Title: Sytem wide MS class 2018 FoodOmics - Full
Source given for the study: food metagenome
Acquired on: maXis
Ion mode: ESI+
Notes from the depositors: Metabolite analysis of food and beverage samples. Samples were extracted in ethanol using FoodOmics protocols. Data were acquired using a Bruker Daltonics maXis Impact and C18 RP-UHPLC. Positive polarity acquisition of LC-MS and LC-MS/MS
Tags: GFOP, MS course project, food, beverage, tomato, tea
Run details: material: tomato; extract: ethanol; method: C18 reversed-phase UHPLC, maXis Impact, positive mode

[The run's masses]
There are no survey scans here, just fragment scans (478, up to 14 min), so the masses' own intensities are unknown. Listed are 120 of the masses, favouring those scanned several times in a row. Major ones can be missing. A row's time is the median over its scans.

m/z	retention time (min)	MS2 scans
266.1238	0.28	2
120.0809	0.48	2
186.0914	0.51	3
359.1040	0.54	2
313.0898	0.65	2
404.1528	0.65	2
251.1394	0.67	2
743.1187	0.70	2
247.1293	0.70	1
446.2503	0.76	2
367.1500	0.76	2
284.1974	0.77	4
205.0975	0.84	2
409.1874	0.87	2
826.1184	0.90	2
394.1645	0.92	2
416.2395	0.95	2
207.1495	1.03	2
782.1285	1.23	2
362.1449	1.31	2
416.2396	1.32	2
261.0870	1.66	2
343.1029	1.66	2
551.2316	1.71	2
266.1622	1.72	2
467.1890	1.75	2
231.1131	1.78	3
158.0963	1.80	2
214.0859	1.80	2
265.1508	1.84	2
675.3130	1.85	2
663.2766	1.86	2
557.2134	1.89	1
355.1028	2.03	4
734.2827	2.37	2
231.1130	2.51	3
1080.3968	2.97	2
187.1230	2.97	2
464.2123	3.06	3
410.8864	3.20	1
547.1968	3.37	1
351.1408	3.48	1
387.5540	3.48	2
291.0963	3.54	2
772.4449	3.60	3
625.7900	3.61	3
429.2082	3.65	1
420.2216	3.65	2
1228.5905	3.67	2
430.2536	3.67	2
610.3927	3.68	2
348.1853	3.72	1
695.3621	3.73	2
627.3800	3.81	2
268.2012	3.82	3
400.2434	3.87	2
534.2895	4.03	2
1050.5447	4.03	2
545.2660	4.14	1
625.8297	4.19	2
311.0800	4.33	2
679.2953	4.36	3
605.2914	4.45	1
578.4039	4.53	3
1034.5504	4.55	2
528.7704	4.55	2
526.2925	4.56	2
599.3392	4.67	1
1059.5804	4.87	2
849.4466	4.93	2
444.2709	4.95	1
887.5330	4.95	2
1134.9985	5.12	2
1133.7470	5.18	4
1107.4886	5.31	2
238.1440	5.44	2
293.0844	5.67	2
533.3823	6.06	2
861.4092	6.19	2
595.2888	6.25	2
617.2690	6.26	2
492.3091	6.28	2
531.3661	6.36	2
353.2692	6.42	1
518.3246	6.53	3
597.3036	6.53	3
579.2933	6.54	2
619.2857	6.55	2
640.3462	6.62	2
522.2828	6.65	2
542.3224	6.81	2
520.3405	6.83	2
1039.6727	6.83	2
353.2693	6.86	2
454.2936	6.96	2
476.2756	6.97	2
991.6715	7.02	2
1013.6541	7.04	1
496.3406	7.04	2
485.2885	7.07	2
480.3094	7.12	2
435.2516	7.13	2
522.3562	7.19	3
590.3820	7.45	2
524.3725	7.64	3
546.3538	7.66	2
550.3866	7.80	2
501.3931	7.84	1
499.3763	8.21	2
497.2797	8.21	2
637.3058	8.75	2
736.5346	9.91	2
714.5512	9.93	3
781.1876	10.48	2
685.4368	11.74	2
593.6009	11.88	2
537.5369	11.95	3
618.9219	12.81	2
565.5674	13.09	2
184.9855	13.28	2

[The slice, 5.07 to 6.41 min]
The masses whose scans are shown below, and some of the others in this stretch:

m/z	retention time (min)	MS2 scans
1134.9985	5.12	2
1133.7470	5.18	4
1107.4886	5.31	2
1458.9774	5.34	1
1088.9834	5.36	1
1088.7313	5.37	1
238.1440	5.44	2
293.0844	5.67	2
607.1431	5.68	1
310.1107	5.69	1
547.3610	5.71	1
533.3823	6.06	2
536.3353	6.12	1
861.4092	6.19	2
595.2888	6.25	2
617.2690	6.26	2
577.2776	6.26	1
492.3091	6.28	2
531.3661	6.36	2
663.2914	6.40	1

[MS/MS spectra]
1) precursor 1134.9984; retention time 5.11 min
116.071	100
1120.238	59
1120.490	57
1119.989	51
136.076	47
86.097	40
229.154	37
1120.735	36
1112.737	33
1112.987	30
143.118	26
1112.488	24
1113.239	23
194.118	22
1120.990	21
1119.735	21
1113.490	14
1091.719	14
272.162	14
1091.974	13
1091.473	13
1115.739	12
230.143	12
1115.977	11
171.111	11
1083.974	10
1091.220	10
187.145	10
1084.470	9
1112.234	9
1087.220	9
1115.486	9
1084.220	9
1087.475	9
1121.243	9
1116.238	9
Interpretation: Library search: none. No confident formula. By mass alone: 143.118 C7H15N2O+, 136.076 C8H10NO+, 116.071 C5H10NO2+. Commonly read as 136.076 (tyrosine immonium), though other structures fit.

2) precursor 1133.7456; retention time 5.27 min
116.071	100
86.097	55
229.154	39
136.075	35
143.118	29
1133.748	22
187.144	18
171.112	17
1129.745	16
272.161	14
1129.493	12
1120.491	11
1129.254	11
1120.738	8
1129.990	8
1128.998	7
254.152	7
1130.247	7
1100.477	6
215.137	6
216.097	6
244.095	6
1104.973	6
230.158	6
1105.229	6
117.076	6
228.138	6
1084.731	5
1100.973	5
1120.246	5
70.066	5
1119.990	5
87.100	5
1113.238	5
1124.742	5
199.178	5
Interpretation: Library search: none. No confident formula. By mass alone: 143.118 C7H15N2O+, 136.075 C8H10NO+, 116.071 C5H10NO2+. Commonly read as 136.075 (tyrosine immonium), though other structures fit.

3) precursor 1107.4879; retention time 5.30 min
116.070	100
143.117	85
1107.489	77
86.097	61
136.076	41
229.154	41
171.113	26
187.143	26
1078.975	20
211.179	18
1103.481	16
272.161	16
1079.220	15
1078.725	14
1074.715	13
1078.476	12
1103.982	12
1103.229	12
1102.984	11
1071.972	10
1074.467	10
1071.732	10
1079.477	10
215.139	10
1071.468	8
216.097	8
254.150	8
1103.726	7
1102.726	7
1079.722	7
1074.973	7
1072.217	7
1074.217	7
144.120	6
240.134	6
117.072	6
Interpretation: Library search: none. No confident formula. By mass alone: 171.113 C8H15N2O2+, 136.076 C8H10NO+, 116.070 C5H10NO2+, 86.097 C5H12N+. Commonly read as 136.076 (tyrosine immonium), 86.097 (leucine or isoleucine immonium), though other structures fit.

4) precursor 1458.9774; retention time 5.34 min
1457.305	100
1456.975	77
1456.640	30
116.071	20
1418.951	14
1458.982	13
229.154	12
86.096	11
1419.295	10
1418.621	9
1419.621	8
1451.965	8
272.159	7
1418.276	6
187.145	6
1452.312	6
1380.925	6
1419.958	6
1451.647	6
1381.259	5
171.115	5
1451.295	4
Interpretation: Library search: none. No confident formula. By mass alone: 116.071 C5H10NO2+, 86.096 C5H12N+.

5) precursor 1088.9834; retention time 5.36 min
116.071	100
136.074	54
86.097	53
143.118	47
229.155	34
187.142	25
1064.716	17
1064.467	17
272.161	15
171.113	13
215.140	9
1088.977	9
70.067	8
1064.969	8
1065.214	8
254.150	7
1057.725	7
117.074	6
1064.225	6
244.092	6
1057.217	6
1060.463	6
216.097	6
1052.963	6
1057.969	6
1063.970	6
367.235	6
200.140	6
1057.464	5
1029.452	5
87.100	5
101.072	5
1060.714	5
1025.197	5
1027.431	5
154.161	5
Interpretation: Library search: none. No confident formula. By mass alone: 171.113 C8H15N2O2+, 143.118 C7H15N2O+, 116.071 C5H10NO2+.

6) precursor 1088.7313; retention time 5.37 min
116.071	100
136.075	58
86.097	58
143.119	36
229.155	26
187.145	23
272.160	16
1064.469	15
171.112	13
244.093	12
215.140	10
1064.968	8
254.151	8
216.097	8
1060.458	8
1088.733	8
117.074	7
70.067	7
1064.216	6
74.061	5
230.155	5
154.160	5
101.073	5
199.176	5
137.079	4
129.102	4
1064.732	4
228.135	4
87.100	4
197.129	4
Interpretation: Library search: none. No confident formula. By mass alone: 116.071 C5H10NO2+, 86.097 C5H12N+. Commonly read as 86.097 (leucine or isoleucine immonium), though other structures fit.

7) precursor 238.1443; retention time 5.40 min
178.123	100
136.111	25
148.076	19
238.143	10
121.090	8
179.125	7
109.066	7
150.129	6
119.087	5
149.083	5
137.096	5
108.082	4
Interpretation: C13H20NO3+; most likely C13H19NO3 as [M+H]+. No structure assigned. A better scan would help confirm this. (p = 0.83).
Fragment ions:
m/z 119.087 C9H11+ (C4H9NO3 lost)
m/z 137.096 C9H13O+ (C4H7NO2 lost)
m/z 148.076 C9H10NO+ (C4H10O2 lost)
m/z 178.123 C11H16NO+ (C2H4O2 lost)
m/z 238.143 precursor

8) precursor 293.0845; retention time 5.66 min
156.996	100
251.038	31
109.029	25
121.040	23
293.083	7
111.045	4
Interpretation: Best structure, with high confidence: 4-((4-Isopropoxyphenyl)sulfonyl)phenol, CC(C)Oc1ccc(S(=O)(=O)c2ccc(O)cc2)cc1 (C15H16O4S, [M+H]+). (p = 0.91).
Fragment ions:
m/z 109.029 C6H5O2+ (C9H12O2S lost)
m/z 156.996 C6H5O3S+ from *S(=O)(=O)c1ccc(O)cc1
m/z 251.038 C12H11O4S+ (C3H6 lost)
m/z 293.083 precursor
Candidates for C15H16O4S [M+H]+, with the chance of each:
4-((4-Isopropoxyphenyl)sulfonyl)phenol, CC(C)Oc1ccc(S(=O)(=O)c2ccc(O)cc2)cc1 (91%)
other (9%)

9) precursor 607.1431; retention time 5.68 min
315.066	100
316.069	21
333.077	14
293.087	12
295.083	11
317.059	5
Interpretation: Appears at about the same time as scan 8, and the two masses fit one molecule, C15H16O4S, as [M+H]+ there and [2M+Na]+ here. [2M+Na]+ of C15H16O4S; best candidate, uncertain: 4-((4-Isopropoxyphenyl)sulfonyl)phenol, CC(C)Oc1ccc(S(=O)(=O)c2ccc(O)cc2)cc1. (p = 0.56). Likely class: Benzene and substituted derivatives. This ion alone may not settle the call.
Fragment ions:
m/z 293.087 C12H21O4S2+

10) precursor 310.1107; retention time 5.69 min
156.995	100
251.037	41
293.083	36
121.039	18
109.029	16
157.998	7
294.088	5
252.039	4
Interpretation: Comes out with scan 8, and the two masses fit one molecule, C15H16O4S, as [M+H]+ there and [M+NH4]+ here. [M+NH4]+ of C15H16O4S; best candidate, uncertain: 4-((4-Isopropoxyphenyl)sulfonyl)phenol, CC(C)Oc1ccc(S(=O)(=O)c2ccc(O)cc2)cc1. (p = 0.59). Likely class: Benzene and substituted derivatives.
Fragment ions:
m/z 109.029 C6H5O2+
m/z 156.995 C6H5O3S+ (C9H15NO lost)
m/z 251.037 C12H11O4S+ (C3H9N lost)
m/z 293.083 C15H17O4S+ (NH3 lost)
Candidates for C15H16O4S [M+NH4]+, with the chance of each:
4-((4-Isopropoxyphenyl)sulfonyl)phenol, CC(C)Oc1ccc(S(=O)(=O)c2ccc(O)cc2)cc1 (59%)
other (41%)

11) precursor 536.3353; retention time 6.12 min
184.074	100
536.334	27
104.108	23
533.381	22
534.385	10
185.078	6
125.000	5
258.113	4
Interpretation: Probably PC 18:1, C26H50NO8P, as [M+H]+. (p = 0.86).
Fragment ions:
m/z 104.108 C5H14NO+
m/z 125.000 C2H6O4P+
m/z 184.074 C5H15NO4P+
m/z 258.113 C15H16NO3+
m/z 536.334 precursor

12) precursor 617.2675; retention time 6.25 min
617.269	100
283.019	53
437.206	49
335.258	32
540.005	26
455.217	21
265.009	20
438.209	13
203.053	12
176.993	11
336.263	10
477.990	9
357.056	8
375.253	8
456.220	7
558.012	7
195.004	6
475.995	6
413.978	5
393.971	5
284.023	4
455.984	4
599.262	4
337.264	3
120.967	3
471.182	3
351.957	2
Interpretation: C27H47NaO12P+; most likely C27H47O12P as [M+Na]+. No structure assigned. (p = 0.95).
Fragment ions:
m/z 195.004 C3H9NaO6P+
m/z 203.053 C6H12NaO6+
m/z 265.009 C6H11NaO8P+
m/z 283.019 C6H13NaO9P+
m/z 335.258 C21H35O3+
m/z 357.056 C9H19NaO11P+
m/z 375.253 C23H35O4+
m/z 437.206 C21H35NaO6P+ (C6H12O6 lost)
m/z 455.217 C21H37NaO7P+ (C6H10O5 lost)
m/z 599.262 C27H45NaO11P+ (H2O lost)
m/z 617.269 precursor

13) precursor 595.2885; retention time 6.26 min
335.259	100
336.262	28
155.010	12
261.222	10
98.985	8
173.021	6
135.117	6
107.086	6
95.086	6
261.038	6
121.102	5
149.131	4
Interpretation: Appears at about the same time as scan 12, and together they fit one molecule, C27H47O12P, as [M+Na]+ there and [M+H]+ here. Probably LPI 18:3, C27H47O12P, as [M+H]+. (p = 0.78).
Fragment ions:
m/z 95.086 C7H11+
m/z 98.985 H4O4P+
m/z 107.086 C8H11+
m/z 121.102 C9H13+
m/z 135.117 C10H15+
m/z 155.010 C3H8O5P+
m/z 173.021 C3H10O6P+
m/z 261.222 C18H29O+
m/z 335.259 C21H35O3+

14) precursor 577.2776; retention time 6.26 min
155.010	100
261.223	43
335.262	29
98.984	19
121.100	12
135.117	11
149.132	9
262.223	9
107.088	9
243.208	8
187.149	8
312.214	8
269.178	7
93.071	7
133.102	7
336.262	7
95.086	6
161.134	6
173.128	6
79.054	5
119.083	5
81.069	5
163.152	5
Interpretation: Comes out with scan 13, and the two masses fit one molecule, C27H47O12P, as [M+H]+ there and [M+H-H2O]+ here. Tentatively the lipid LPI 18:3 (C27H47O12P, [M+H-H2O]+). This ion alone may not settle the call. (p = 0.51).
Fragment ions:
m/z 79.054 C6H7+
m/z 81.069 C6H9+
m/z 93.071 C7H9+
m/z 95.086 C7H11+
m/z 98.984 H4O4P+
m/z 133.102 C10H13+
m/z 135.117 C10H15+
m/z 149.132 C11H17+
m/z 155.010 C3H8O5P+
m/z 187.149 C14H19+

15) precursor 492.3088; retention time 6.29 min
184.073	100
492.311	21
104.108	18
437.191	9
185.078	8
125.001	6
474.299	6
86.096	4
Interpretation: [M+H]+ of LPC 16:2, C24H46NO7P (rule-based lipid annotation). Double-bond position and branching are not determined.
Fragment ions:
m/z 86.096 C5H12N+
m/z 104.108 C5H14NO+
m/z 125.001 C2H6O4P+
m/z 184.073 C5H15NO4P+
m/z 474.299 C24H45NO6P+ (H2O lost)
m/z 492.311 precursor

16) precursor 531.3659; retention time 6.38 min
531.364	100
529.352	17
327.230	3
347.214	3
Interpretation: C30H52NaO6+; most likely C30H52O6 as [M+Na]+. No structure assigned.

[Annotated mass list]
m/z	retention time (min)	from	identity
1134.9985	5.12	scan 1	unknown
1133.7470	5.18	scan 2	unknown
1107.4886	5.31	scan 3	unknown
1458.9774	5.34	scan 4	unknown
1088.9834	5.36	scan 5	unknown
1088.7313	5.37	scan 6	unknown
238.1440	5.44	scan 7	probably C13H19NO3 [M+H]+
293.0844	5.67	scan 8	4-((4-Isopropoxyphenyl)sulfonyl)phenol, C15H16O4S [M+H]+, usually a lab contaminant
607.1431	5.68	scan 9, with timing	probably [2M+Na]+ of the molecule that gives 293.0844 (4-((4-Isopropoxyphenyl)sulfonyl)phenol), usually a lab contaminant
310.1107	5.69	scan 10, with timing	probably [M+NH4]+ of the molecule that gives 293.0844 (4-((4-Isopropoxyphenyl)sulfonyl)phenol), usually a lab contaminant
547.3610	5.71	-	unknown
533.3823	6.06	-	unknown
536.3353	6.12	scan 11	likely PC 18:1, C26H50NO8P [M+H]+
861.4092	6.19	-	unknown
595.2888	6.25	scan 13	likely LPI 18:3, C27H47O12P [M+H]+
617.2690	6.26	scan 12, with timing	probably [M+Na]+ of the molecule that gives 595.2888 (likely LPI 18:3)
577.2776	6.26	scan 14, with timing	probably [M+H-H2O]+ of the molecule that gives 595.2888 (likely LPI 18:3)
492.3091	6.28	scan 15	LPC 16:2, C24H46NO7P [M+H]+
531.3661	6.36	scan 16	probably C30H52O6 [M+Na]+
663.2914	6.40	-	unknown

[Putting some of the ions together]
- At 5.67 min, 3 masses probably come from one molecule, 4-((4-Isopropoxyphenyl)sulfonyl)phenol (C15H16O4S), usually a lab contaminant: 293.0844 [M+H]+, 310.1107 [M+NH4]+ and 607.1431 [2M+Na]+.
- At 6.25 min, 3 masses probably come from one molecule, likely LPI 18:3 (C27H47O12P): 595.2888 [M+H]+, 617.2690 [M+Na]+ and 577.2776 [M+H-H2O]+.